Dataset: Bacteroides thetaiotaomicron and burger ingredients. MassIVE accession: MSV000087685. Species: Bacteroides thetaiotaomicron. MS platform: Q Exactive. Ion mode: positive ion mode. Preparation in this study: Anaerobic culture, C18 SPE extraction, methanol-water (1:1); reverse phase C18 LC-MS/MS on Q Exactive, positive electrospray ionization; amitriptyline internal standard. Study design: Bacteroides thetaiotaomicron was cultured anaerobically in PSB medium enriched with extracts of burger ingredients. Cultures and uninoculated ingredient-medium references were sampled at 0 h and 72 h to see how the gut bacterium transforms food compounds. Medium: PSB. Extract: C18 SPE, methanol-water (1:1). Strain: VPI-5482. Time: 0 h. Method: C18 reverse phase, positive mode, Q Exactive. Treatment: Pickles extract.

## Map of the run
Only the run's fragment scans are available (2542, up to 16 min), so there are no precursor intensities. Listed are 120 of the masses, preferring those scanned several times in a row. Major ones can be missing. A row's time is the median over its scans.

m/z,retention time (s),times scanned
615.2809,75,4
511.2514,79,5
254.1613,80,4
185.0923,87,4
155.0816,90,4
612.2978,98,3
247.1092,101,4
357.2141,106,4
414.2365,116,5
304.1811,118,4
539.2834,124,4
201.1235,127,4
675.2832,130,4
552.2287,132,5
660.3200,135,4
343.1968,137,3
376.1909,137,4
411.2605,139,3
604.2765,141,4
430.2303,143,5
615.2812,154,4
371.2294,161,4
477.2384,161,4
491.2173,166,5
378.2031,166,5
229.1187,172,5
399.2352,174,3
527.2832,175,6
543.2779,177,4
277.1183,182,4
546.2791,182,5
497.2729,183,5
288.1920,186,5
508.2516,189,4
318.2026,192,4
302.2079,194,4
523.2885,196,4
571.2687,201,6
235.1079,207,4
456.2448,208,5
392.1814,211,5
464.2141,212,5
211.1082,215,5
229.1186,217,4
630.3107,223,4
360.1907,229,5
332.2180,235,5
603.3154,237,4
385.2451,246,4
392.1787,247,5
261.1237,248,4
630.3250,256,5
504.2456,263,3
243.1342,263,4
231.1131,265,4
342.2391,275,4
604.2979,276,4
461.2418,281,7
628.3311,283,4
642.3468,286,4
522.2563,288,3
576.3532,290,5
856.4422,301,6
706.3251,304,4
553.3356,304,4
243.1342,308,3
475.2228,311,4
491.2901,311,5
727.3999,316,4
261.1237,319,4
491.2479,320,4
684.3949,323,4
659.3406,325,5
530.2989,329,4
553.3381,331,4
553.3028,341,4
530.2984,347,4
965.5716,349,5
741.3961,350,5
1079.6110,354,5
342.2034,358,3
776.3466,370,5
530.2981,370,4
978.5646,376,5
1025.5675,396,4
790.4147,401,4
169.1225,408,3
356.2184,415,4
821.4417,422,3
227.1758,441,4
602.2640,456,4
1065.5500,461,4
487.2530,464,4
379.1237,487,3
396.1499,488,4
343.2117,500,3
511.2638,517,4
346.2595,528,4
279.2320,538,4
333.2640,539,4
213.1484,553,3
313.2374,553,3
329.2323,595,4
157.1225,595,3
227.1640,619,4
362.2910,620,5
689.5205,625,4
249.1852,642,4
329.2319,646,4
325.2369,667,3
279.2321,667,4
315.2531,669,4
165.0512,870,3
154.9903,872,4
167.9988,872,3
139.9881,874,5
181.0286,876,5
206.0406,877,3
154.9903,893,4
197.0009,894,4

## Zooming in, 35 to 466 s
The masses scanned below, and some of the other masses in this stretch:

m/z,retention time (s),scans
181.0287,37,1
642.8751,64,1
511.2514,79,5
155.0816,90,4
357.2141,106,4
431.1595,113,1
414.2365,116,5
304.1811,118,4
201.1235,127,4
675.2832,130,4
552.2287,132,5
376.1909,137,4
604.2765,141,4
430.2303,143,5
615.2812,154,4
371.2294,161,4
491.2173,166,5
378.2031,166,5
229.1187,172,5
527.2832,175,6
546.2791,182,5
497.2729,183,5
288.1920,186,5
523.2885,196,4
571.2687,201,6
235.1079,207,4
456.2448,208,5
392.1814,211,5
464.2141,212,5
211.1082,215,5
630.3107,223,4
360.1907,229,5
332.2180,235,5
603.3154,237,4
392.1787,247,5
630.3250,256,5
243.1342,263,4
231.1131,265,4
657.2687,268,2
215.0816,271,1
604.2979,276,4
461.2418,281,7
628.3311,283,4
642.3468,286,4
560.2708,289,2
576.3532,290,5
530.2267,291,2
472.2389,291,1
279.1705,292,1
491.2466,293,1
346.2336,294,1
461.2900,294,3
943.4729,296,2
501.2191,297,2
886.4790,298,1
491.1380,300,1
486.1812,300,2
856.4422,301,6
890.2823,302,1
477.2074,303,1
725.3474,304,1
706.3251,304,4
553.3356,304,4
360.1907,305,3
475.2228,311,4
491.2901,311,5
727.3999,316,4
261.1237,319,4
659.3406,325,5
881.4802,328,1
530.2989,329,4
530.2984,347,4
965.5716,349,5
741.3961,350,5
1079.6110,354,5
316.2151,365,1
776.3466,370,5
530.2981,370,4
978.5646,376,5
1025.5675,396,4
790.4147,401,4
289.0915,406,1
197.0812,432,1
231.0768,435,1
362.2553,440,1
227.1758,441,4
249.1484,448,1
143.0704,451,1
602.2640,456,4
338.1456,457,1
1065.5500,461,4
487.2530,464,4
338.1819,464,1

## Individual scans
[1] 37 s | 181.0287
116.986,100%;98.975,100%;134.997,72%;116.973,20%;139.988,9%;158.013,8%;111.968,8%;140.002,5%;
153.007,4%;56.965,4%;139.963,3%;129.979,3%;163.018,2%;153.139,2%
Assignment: Likely inorganic or metal-containing ion.

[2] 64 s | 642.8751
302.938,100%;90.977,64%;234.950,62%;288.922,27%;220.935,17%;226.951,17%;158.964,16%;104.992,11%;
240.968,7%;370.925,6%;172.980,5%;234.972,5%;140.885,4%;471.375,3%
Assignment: Likely inorganic or metal-containing ion.

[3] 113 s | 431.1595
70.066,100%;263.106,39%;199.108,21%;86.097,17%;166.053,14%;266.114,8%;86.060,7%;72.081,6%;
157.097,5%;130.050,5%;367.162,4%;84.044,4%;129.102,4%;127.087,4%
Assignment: Small ions: 157.097 C7H13N2O2+, 86.097 C5H12N+, 86.060 C4H8NO+, 72.081 C4H10N+, 70.066 C4H8N+. Possible markers: 86.097 (leucine or isoleucine immonium), 70.066 (proline immonium). Ranked ion formulas (unconfirmed): C17H27N4O7S+, score 0.37. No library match.

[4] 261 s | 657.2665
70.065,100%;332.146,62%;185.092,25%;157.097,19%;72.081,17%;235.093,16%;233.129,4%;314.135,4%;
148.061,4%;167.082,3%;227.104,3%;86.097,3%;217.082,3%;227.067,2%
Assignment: Small ions: 157.097 C7H13N2O2+, 72.081 C4H10N+, 70.065 C4H8N+. Possible markers: 70.065 (proline immonium). No confident formula. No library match.

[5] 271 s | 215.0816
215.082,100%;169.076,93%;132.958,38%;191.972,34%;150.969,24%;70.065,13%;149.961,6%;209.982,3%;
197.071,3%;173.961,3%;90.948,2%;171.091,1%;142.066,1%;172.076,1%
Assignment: Ion C12H11N2O2+, likely [M+H]+ of C12H10N2O2; structure open.

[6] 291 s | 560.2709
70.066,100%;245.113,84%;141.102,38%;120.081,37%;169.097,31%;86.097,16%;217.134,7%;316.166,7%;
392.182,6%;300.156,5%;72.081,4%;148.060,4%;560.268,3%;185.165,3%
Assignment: Likely CC(N)C(=O)N1CCCC1C(=O)NC(Cc1ccccc1)C(=O)N1CCCC1C(=O)NC(CCC(=O)O)C(=O)O or a close isomer (C27H37N5O8, [M+H]+). Class: Polypeptides.
Peak formulas, by exact mass: 560.268 precursor; 392.182 C19H26N3O6+ (loss of C8H12N2O2); 316.166 C17H22N3O3+; 300.156 C13H22N3O5+; 245.113 C10H17N2O5+; 217.134 C13H17N2O+; 169.097 C8H13N2O2+; 148.060 C5H10NO4+; 141.102 C7H13N2O+; 120.081 C8H10N+; 86.097 C5H12N+; 72.081 C4H10N+; 70.066 C4H8N+

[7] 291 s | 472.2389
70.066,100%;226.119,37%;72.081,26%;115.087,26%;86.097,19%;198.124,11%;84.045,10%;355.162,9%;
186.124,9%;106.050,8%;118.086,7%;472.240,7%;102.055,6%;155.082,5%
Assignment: Ion C20H34N5O8+, likely [M+H]+ of C20H33N5O8; structure open. A better scan would help confirm this.
Possible structures for C20H33N5O8 [M+H]+ (probability): CC(C)C(NC(=O)C(CCC(=O)O)NC(=O)C(CCC(N)=O)NC(=O)C1CCCN1)C(=O)O (in silico), p=10%; something else, p=90%
Peak formulas, by exact mass: 472.240 precursor; 355.162 C15H23N4O6+ (loss of C5H11NO2); 226.119 C10H16N3O3+; 198.124 C9H16N3O2+; 186.124 C8H16N3O2+; 155.082 C7H11N2O2+; 118.086 C5H12NO2+; 115.087 C5H11N2O+; 106.050 C3H8NO3+; 102.055 C4H8NO2+; 86.097 C5H12N+; 84.045 C4H6NO+; 72.081 C4H10N+; 70.066 C4H8N+

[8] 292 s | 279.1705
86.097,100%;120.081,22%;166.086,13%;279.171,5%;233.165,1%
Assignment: Tentatively H-Leu-Phe-OH, CC(C)CC(N)C(=O)NC(Cc1ccccc1)C(=O)O or a related isomer (C15H22N2O3, [M+H]+). Class: Carboxylic acids and derivatives.
Peak formulas, by exact mass: 279.171 precursor; 166.086 C9H12NO2+ (loss of C6H11NO); 120.081 C8H10N+ (loss of C7H13NO3); 86.097 C5H12N+ (loss of C10H11NO3)

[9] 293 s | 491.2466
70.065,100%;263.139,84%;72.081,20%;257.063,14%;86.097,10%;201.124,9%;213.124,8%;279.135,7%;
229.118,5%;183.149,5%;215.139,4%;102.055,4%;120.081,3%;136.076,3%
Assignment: Small ions: 86.097 C5H12N+, 72.081 C4H10N+, 70.065 C4H8N+. Possible markers: 70.065 (proline immonium). No confident formula. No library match.

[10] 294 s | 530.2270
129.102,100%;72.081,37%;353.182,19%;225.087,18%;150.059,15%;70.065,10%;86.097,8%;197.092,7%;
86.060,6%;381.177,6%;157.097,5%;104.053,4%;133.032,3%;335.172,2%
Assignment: Small ions: 157.097 C7H13N2O2+, 129.102 C6H13N2O+, 86.097 C5H12N+, 86.060 C4H8NO+, 72.081 C4H10N+, 70.065 C4H8N+. No confident formula. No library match.

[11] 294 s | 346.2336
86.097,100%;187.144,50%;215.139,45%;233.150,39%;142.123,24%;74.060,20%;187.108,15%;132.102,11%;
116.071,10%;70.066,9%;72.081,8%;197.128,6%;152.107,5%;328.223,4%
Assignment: Ion C16H32N3O5+, likely [M+H]+ of C16H31N3O5; structure open. Class: Polypeptides.
Possible structures for C16H31N3O5 [M+H]+ (probability): Thr-Ile-Ile, CCC(C)C(NC(=O)C(NC(=O)C(N)C(C)O)C(C)CC)C(=O)O, p=13%; Thr-Ile-Leu, CCC(C)C(NC(=O)C(N)C(C)O)C(=O)NC(CC(C)C)C(=O)O, p=7%; Thr-Leu-Ile, CCC(C)C(NC(=O)C(CC(C)C)NC(=O)C(N)C(C)O)C(=O)O, p=5%; something else, p=75%
Peak formulas, by exact mass: 233.150 C10H21N2O4+ (loss of C6H11NO); 215.139 C10H19N2O3+ (loss of C6H13NO2); 197.128 C10H17N2O2+ (loss of C6H15NO3); 187.144 C9H19N2O2+ (loss of C7H13NO3); 187.108 C8H15N2O3+ (loss of C8H17NO2); 152.107 C9H14NO+ (loss of C7H18N2O4); 142.123 C8H16NO+; 132.102 C6H14NO2+; 116.071 C5H10NO2+; 86.097 C5H12N+; 74.060 C3H8NO+; 72.081 C4H10N+; 70.066 C4H8N+

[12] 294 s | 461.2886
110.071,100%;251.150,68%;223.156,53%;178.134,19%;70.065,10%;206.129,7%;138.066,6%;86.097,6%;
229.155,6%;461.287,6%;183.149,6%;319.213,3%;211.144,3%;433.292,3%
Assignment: Small ions: 138.066 C6H8N3O+, 110.071 C5H8N3+, 86.097 C5H12N+, 70.065 C4H8N+. Possible markers: 110.071 (histidine immonium). No confident formula. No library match.

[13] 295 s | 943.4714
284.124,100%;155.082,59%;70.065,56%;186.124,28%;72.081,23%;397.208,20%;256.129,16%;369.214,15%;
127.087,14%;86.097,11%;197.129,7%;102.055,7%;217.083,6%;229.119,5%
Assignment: Comes out with scan 7, and together they fit one molecule, C20H33N5O8, as [M+H]+ there and [2M+H]+ here. That would make the ion C40H67N10O16+.
Peak formulas, by exact mass: 284.124 C12H18N3O5+; 256.129 C11H18N3O4+; 217.083 C9H9N6O+; 197.129 C10H17N2O2+; 186.124 C8H16N3O2+; 155.082 C7H11N2O2+; 127.087 C6H11N2O+; 102.055 C4H8NO2+; 86.097 C5H12N+; 72.081 C4H10N+; 70.065 C4H8N+

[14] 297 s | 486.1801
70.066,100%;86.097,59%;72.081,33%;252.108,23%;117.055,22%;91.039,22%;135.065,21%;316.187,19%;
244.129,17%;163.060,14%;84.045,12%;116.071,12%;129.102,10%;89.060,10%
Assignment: Small ions: 163.060 C6H11O5+, 135.065 C5H11O4+, 117.055 C5H9O3+, 116.071 C5H10NO2+, 91.039 C3H7O3+, 89.060 C4H9O2+, 86.097 C5H12N+, 84.045 C4H6NO+, 72.081 C4H10N+, 70.066 C4H8N+. Possible markers: 86.097 (leucine or isoleucine immonium), 70.066 (proline immonium). No confident formula. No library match.

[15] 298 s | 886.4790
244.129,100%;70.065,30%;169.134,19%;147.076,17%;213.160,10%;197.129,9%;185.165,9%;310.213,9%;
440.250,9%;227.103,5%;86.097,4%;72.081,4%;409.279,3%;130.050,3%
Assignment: Small ions: 169.134 C9H17N2O+, 147.076 C5H11N2O3+, 70.065 C4H8N+. Possible markers: 70.065 (proline immonium). No confident formula. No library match.

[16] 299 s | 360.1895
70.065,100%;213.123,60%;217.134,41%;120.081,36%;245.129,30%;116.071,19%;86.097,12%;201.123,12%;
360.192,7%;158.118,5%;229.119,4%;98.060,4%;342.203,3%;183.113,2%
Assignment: Small ions: 120.081 C8H10N+, 116.071 C5H10NO2+, 86.097 C5H12N+, 70.065 C4H8N+. Possible markers: 120.081 (phenylalanine immonium), 70.065 (proline immonium). No confident formula. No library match.

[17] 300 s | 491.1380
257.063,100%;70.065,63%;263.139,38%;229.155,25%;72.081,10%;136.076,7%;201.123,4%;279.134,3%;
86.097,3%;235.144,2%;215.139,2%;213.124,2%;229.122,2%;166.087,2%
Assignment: Small ions: 136.076 C8H10NO+, 72.081 C4H10N+, 70.065 C4H8N+. Possible markers: 70.065 (proline immonium). No confident formula. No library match.

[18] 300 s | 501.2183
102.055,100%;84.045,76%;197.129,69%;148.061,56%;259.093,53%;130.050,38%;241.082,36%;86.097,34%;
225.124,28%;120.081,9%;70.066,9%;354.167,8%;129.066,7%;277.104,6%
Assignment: Ion C21H33N4O10+, likely [M+H]+ of C21H32N4O10; structure open.
Possible structures for C21H32N4O10 [M+H]+ (probability): CC(C)CC(NC(=O)C1CCC(=O)N1)C(=O)NC(CCC(=O)O)C(=O)NC(CCC(=O)O)C(=O)O (in silico), p=13%; CCC(C)C(NC(=O)C1CCC(=O)N1)C(=O)NC(CCC(=O)O)C(=O)NC(CCC(=O)O)C(=O)O (in silico), p=5%; something else, p=82%
Peak formulas, by exact mass: 354.167 C16H24N3O6+ (loss of C5H9NO4); 277.104 C10H17N2O7+; 259.093 C10H15N2O6+; 241.082 C10H13N2O5+; 225.124 C11H17N2O3+; 197.129 C10H17N2O2+; 148.061 C5H10NO4+; 130.050 C5H8NO3+; 129.066 C5H9N2O2+; 120.081 C8H10N+; 102.055 C4H8NO2+; 86.097 C5H12N+; 84.045 C4H6NO+; 70.066 C4H8N+

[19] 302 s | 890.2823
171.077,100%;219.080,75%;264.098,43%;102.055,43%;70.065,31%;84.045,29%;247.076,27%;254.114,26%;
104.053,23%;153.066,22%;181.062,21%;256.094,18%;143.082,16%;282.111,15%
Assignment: Small ions: 171.077 C7H11N2O3+, 153.066 C7H9N2O2+, 143.082 C6H11N2O2+, 102.055 C4H8NO2+, 84.045 C4H6NO+, 70.065 C4H8N+. Possible markers: 84.045 (glutamate or glutamine fragment), 70.065 (proline immonium). No confident formula. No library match.

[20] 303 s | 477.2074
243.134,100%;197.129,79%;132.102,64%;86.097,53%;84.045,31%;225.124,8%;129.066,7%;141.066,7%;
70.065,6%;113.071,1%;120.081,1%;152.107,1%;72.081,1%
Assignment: Small ions: 141.066 C6H9N2O2+, 132.102 C6H14NO2+, 129.066 C5H9N2O2+, 86.097 C5H12N+, 84.045 C4H6NO+, 70.065 C4H8N+. Possible markers: 86.097 (leucine or isoleucine immonium), 84.045 (glutamate or glutamine fragment). Ranked ion formulas (unconfirmed): C20H33N2O11+, score 0.42. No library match.

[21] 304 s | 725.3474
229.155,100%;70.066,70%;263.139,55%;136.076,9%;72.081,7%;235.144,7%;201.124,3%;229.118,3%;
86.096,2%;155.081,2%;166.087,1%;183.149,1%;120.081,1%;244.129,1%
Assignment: Small ions: 136.076 C8H10NO+, 72.081 C4H10N+, 70.066 C4H8N+. Possible markers: 70.066 (proline immonium). No confident formula. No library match.

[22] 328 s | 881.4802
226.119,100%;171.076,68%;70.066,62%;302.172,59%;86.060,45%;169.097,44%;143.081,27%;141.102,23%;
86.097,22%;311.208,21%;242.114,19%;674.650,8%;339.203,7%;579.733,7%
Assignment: Small ions: 171.076 C7H11N2O3+, 169.097 C8H13N2O2+, 143.081 C6H11N2O2+, 141.102 C7H13N2O+, 86.097 C5H12N+, 86.060 C4H8NO+, 70.066 C4H8N+. Possible markers: 86.097 (leucine or isoleucine immonium), 70.066 (proline immonium). No confident formula. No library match.

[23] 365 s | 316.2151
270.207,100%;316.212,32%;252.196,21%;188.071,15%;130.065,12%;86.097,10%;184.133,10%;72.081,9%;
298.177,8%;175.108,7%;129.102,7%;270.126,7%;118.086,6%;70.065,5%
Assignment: Small ions: 129.102 C6H13N2O+, 86.097 C5H12N+, 72.081 C4H10N+. No confident formula. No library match.

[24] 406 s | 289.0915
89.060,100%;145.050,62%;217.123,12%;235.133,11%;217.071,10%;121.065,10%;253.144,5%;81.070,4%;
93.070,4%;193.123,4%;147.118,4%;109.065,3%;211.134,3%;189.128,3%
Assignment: Tentative composition C12H17O8+.
Peak formulas, by exact mass: 217.071 C9H13O6+ (loss of C3H4O2); 145.050 C6H9O4+ (loss of C6H8O4); 121.065 C8H9O+ (loss of C4H8O7); 89.060 C4H9O2+; 81.070 C6H9+

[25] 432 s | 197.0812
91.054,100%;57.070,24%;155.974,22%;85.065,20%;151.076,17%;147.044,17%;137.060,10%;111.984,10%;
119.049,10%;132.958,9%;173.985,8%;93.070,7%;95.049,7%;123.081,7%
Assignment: Ion C10H13O4+, likely [M+H]+ of C10H12O4; structure open.
Peak formulas, by exact mass: 151.076 C9H11O2+ (loss of CH2O2); 147.044 C9H7O2+; 137.060 C8H9O2+ (loss of C2H4O2); 123.081 C8H11O+ (loss of C2H2O3); 119.049 C8H7O+ (loss of C2H6O3); 95.049 C6H7O+ (loss of C4H6O3); 93.070 C7H9+ (loss of C3H4O4); 91.054 C7H7+ (loss of C3H6O4); 85.065 C5H9O+ (loss of C5H4O3); 57.070 C4H9+ (loss of C6H4O4)

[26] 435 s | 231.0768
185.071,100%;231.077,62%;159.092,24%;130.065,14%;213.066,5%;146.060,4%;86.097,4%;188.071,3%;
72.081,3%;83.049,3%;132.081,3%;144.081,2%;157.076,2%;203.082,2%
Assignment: Ion formula C12H11N2O3+; adduct and structure open.
Peak formulas, by exact mass: 231.077 precursor; 213.066 C12H9N2O2+ (loss of H2O); 185.071 C11H9N2O+ (loss of CH2O2); 159.092 C10H11N2+ (loss of C2O3); 130.065 C9H8N+ (loss of C3H3NO3)

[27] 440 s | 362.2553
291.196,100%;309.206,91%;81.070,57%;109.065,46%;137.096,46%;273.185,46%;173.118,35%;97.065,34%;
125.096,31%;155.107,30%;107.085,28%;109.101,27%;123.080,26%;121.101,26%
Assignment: Ion formula C18H36NO6+; adduct and structure open.
Peak formulas, by exact mass: 309.206 C18H29O4+ (loss of 2 H2O + NH3); 291.196 C18H27O3+; 273.185 C18H25O2+; 173.118 C9H17O3+ (loss of C9H19NO3); 155.107 C9H15O2+; 137.096 C9H13O+; 125.096 C8H13O+; 123.080 C8H11O+; 121.101 C9H13+; 109.101 C8H13+; 109.065 C7H9O+; 107.085 C8H11+; 97.065 C6H9O+; 81.070 C6H9+

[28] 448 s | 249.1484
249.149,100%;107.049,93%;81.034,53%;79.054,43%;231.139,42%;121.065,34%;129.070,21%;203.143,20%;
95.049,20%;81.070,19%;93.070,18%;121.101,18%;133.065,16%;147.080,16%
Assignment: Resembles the [M+H-H2O]+ spectrum of 12,15-dihydroxy-7-methyl-8-oxabicyclo[11.3.0]hexadeca-2,10-dien-9-one (CC1CCCC=CC2CC(O)CC2C(O)C=CC(=O)O1, m/z 263.1642); the precursor differs by -CH2. That gives C15H21O3+. The scaffold is a hypothesis.
Peak formulas, by exact mass: 249.149 precursor; 231.139 C15H19O2+ (loss of H2O); 203.143 C14H19O+ (loss of CH2O2); 147.080 C10H11O+ (loss of C5H10O2); 133.065 C9H9O+ (loss of C6H12O2); 129.070 C10H9+ (loss of C5H12O3); 121.101 C9H13+ (loss of C6H8O3); 121.065 C8H9O+ (loss of C7H12O2); 107.049 C7H7O+ (loss of C8H14O2); 95.049 C6H7O+ (loss of C9H14O2); 93.070 C7H9+ (loss of C8H12O3); 81.070 C6H9+ (loss of C9H12O3); 81.034 C5H5O+ (loss of C10H16O2); 79.054 C6H7+ (loss of C9H14O3)

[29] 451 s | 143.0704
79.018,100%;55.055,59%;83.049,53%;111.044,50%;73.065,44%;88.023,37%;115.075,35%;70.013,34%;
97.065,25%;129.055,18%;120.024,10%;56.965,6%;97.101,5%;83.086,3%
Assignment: Ion formula C7H11O3+; adduct and structure open. May be an in-source fragment.
Peak formulas, by exact mass: 129.055 C6H9O3+ (loss of CH2); 115.075 C6H11O2+ (loss of CO); 111.044 C6H7O2+ (loss of CH4O); 97.065 C6H9O+ (loss of CH2O2); 83.049 C5H7O+ (loss of C2H4O2); 79.018 C5H3O+; 73.065 C4H9O+ (loss of C3H2O2); 55.055 C4H7+ (loss of C3H4O3)

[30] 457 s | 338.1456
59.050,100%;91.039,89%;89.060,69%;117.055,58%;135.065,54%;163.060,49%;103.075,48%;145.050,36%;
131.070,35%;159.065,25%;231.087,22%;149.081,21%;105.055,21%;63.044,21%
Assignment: Ion C13H24NO9+, likely [M+NH4]+ of C13H20O9; structure open. Class: Carboxylic acids and derivatives.
Possible structures for C13H20O9 [M+NH4]+ (probability): COC(C)C(=O)OC(C)C(=O)OC(C)C(=O)OC(C)C(=O)O, p=23%; COC(=O)C(C)OC(=O)C(C)OC(=O)C(C)OC(=O)C(C)O (in silico), p=13%; CC(O)CC(=O)OC(C)C(=O)OC(C)C(=O)OC(C)C(=O)O, p=4%; something else, p=60%
Peak formulas, by exact mass: 231.087 C10H15O6+ (loss of C3H9NO3); 163.060 C6H11O5+ (loss of C7H13NO4); 159.065 C7H11O4+ (loss of C6H13NO5); 149.081 C6H13O4+ (loss of C7H11NO5); 145.050 C6H9O4+ (loss of C7H15NO5); 135.065 C5H11O4+; 131.070 C6H11O3+; 117.055 C5H9O3+; 105.055 C4H9O3+; 103.075 C5H11O2+; 91.039 C3H7O3+; 89.060 C4H9O2+; 63.044 C2H7O2+; 59.050 C3H7O+

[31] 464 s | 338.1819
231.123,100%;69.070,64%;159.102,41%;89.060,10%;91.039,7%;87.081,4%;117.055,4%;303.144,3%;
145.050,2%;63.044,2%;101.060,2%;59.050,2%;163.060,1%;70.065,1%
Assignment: Ion C14H28NO8+, likely [M+NH4]+ of C14H24O8; structure open. Class: Peptidomimetics.
Peak formulas, by exact mass: 231.123 C11H19O5+ (loss of C3H9NO3); 159.102 C8H15O3+ (loss of C6H13NO5); 91.039 C3H7O3+; 89.060 C4H9O2+; 87.081 C5H11O+; 69.070 C5H9+

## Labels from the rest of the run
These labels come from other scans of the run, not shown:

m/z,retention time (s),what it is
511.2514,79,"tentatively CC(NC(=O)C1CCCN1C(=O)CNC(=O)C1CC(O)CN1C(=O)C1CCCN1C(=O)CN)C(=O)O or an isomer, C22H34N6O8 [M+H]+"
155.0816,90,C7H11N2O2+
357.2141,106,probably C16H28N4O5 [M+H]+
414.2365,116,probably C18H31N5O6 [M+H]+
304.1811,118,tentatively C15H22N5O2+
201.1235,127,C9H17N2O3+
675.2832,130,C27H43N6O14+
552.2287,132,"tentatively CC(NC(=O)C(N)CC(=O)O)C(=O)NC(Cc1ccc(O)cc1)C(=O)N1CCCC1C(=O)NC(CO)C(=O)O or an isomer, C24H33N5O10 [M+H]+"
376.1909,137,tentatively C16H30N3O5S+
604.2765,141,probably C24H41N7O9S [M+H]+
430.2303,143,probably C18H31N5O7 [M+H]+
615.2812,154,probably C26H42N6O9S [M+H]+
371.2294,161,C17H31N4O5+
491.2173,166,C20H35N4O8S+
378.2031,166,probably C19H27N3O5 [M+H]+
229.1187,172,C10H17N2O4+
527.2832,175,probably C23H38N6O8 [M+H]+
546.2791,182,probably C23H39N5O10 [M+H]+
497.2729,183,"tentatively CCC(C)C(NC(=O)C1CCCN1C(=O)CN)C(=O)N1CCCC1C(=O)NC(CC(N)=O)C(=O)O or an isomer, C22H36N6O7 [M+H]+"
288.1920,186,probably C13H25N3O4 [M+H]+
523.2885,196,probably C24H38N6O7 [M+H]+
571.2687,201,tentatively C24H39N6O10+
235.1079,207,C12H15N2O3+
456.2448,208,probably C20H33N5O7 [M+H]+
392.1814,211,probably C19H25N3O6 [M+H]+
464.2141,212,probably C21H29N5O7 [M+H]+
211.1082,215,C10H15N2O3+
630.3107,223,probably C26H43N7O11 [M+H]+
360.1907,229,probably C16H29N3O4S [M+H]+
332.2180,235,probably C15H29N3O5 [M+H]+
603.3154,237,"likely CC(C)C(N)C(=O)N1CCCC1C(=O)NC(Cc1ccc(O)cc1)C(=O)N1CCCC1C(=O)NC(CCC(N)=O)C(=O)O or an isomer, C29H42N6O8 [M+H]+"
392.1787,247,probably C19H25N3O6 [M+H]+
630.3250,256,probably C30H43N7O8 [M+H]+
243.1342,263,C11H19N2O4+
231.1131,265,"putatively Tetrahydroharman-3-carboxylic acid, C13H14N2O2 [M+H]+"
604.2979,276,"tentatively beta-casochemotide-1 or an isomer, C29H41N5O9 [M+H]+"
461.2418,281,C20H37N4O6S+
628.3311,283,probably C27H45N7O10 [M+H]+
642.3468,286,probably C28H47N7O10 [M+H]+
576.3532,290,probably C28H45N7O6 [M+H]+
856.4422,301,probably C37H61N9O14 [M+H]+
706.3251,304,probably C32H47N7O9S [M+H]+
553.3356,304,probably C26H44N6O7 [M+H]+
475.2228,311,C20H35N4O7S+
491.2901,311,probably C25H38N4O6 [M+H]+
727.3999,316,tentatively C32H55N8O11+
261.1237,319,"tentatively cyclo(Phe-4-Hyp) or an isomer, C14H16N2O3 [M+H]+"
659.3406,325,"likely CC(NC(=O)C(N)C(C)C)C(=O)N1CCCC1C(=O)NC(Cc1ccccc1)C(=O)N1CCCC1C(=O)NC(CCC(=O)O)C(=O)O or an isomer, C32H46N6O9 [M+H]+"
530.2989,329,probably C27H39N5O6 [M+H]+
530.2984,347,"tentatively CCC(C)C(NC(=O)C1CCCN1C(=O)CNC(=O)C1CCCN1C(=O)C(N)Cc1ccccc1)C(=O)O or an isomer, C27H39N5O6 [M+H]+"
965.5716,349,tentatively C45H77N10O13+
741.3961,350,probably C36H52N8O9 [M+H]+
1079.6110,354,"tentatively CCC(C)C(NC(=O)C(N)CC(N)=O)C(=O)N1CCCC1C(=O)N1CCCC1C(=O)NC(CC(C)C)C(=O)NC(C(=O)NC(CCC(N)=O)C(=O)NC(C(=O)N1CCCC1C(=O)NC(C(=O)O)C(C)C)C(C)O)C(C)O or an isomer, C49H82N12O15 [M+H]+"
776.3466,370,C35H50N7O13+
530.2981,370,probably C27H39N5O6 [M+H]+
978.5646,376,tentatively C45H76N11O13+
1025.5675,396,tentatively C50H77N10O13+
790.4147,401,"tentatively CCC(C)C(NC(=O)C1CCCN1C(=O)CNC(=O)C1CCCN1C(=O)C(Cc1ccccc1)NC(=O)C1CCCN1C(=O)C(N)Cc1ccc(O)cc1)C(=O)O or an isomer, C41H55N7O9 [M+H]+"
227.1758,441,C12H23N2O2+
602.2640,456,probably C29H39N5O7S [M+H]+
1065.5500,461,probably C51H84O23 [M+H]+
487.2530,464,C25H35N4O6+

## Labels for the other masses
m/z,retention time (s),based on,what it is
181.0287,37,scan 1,probably an inorganic or metal-containing ion
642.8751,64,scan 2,probably an inorganic or metal-containing ion
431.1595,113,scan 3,unlabelled
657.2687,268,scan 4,unlabelled
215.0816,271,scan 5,probably C12H10N2O2 [M+H]+
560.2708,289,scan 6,"likely CC(N)C(=O)N1CCCC1C(=O)NC(Cc1ccccc1)C(=O)N1CCCC1C(=O)NC(CCC(=O)O)C(=O)O or an isomer, C27H37N5O8 [M+H]+"
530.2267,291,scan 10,unlabelled
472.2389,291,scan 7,probably C20H33N5O8 [M+H]+
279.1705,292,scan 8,"tentatively H-Leu-Phe-OH or an isomer, C15H22N2O3 [M+H]+"
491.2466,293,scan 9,unlabelled
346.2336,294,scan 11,probably C16H31N3O5 [M+H]+
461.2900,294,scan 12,unlabelled
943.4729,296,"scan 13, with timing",probably [2M+H]+ of the molecule that gives 472.2389 (C20H33N5O8)
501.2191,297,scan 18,probably C21H32N4O10 [M+H]+
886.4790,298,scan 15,unlabelled
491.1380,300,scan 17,unlabelled
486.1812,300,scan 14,unlabelled
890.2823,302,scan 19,unlabelled
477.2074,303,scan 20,unlabelled
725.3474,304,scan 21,unlabelled
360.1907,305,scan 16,unlabelled
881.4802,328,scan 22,unlabelled
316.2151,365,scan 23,unlabelled
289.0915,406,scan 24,tentatively C12H17O8+
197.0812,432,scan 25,probably C10H12O4 [M+H]+
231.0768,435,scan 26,C12H11N2O3+
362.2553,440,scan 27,C18H36NO6+
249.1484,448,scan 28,C15H21O3+
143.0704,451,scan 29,C7H11O3+
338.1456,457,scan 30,probably C13H20O9 [M+NH4]+
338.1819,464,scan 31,probably C14H24O8 [M+NH4]+

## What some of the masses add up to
- At 291 s, 2 masses probably come from one molecule, C20H33N5O8: 472.2389 [M+H]+ and 943.4729 [2M+H]+.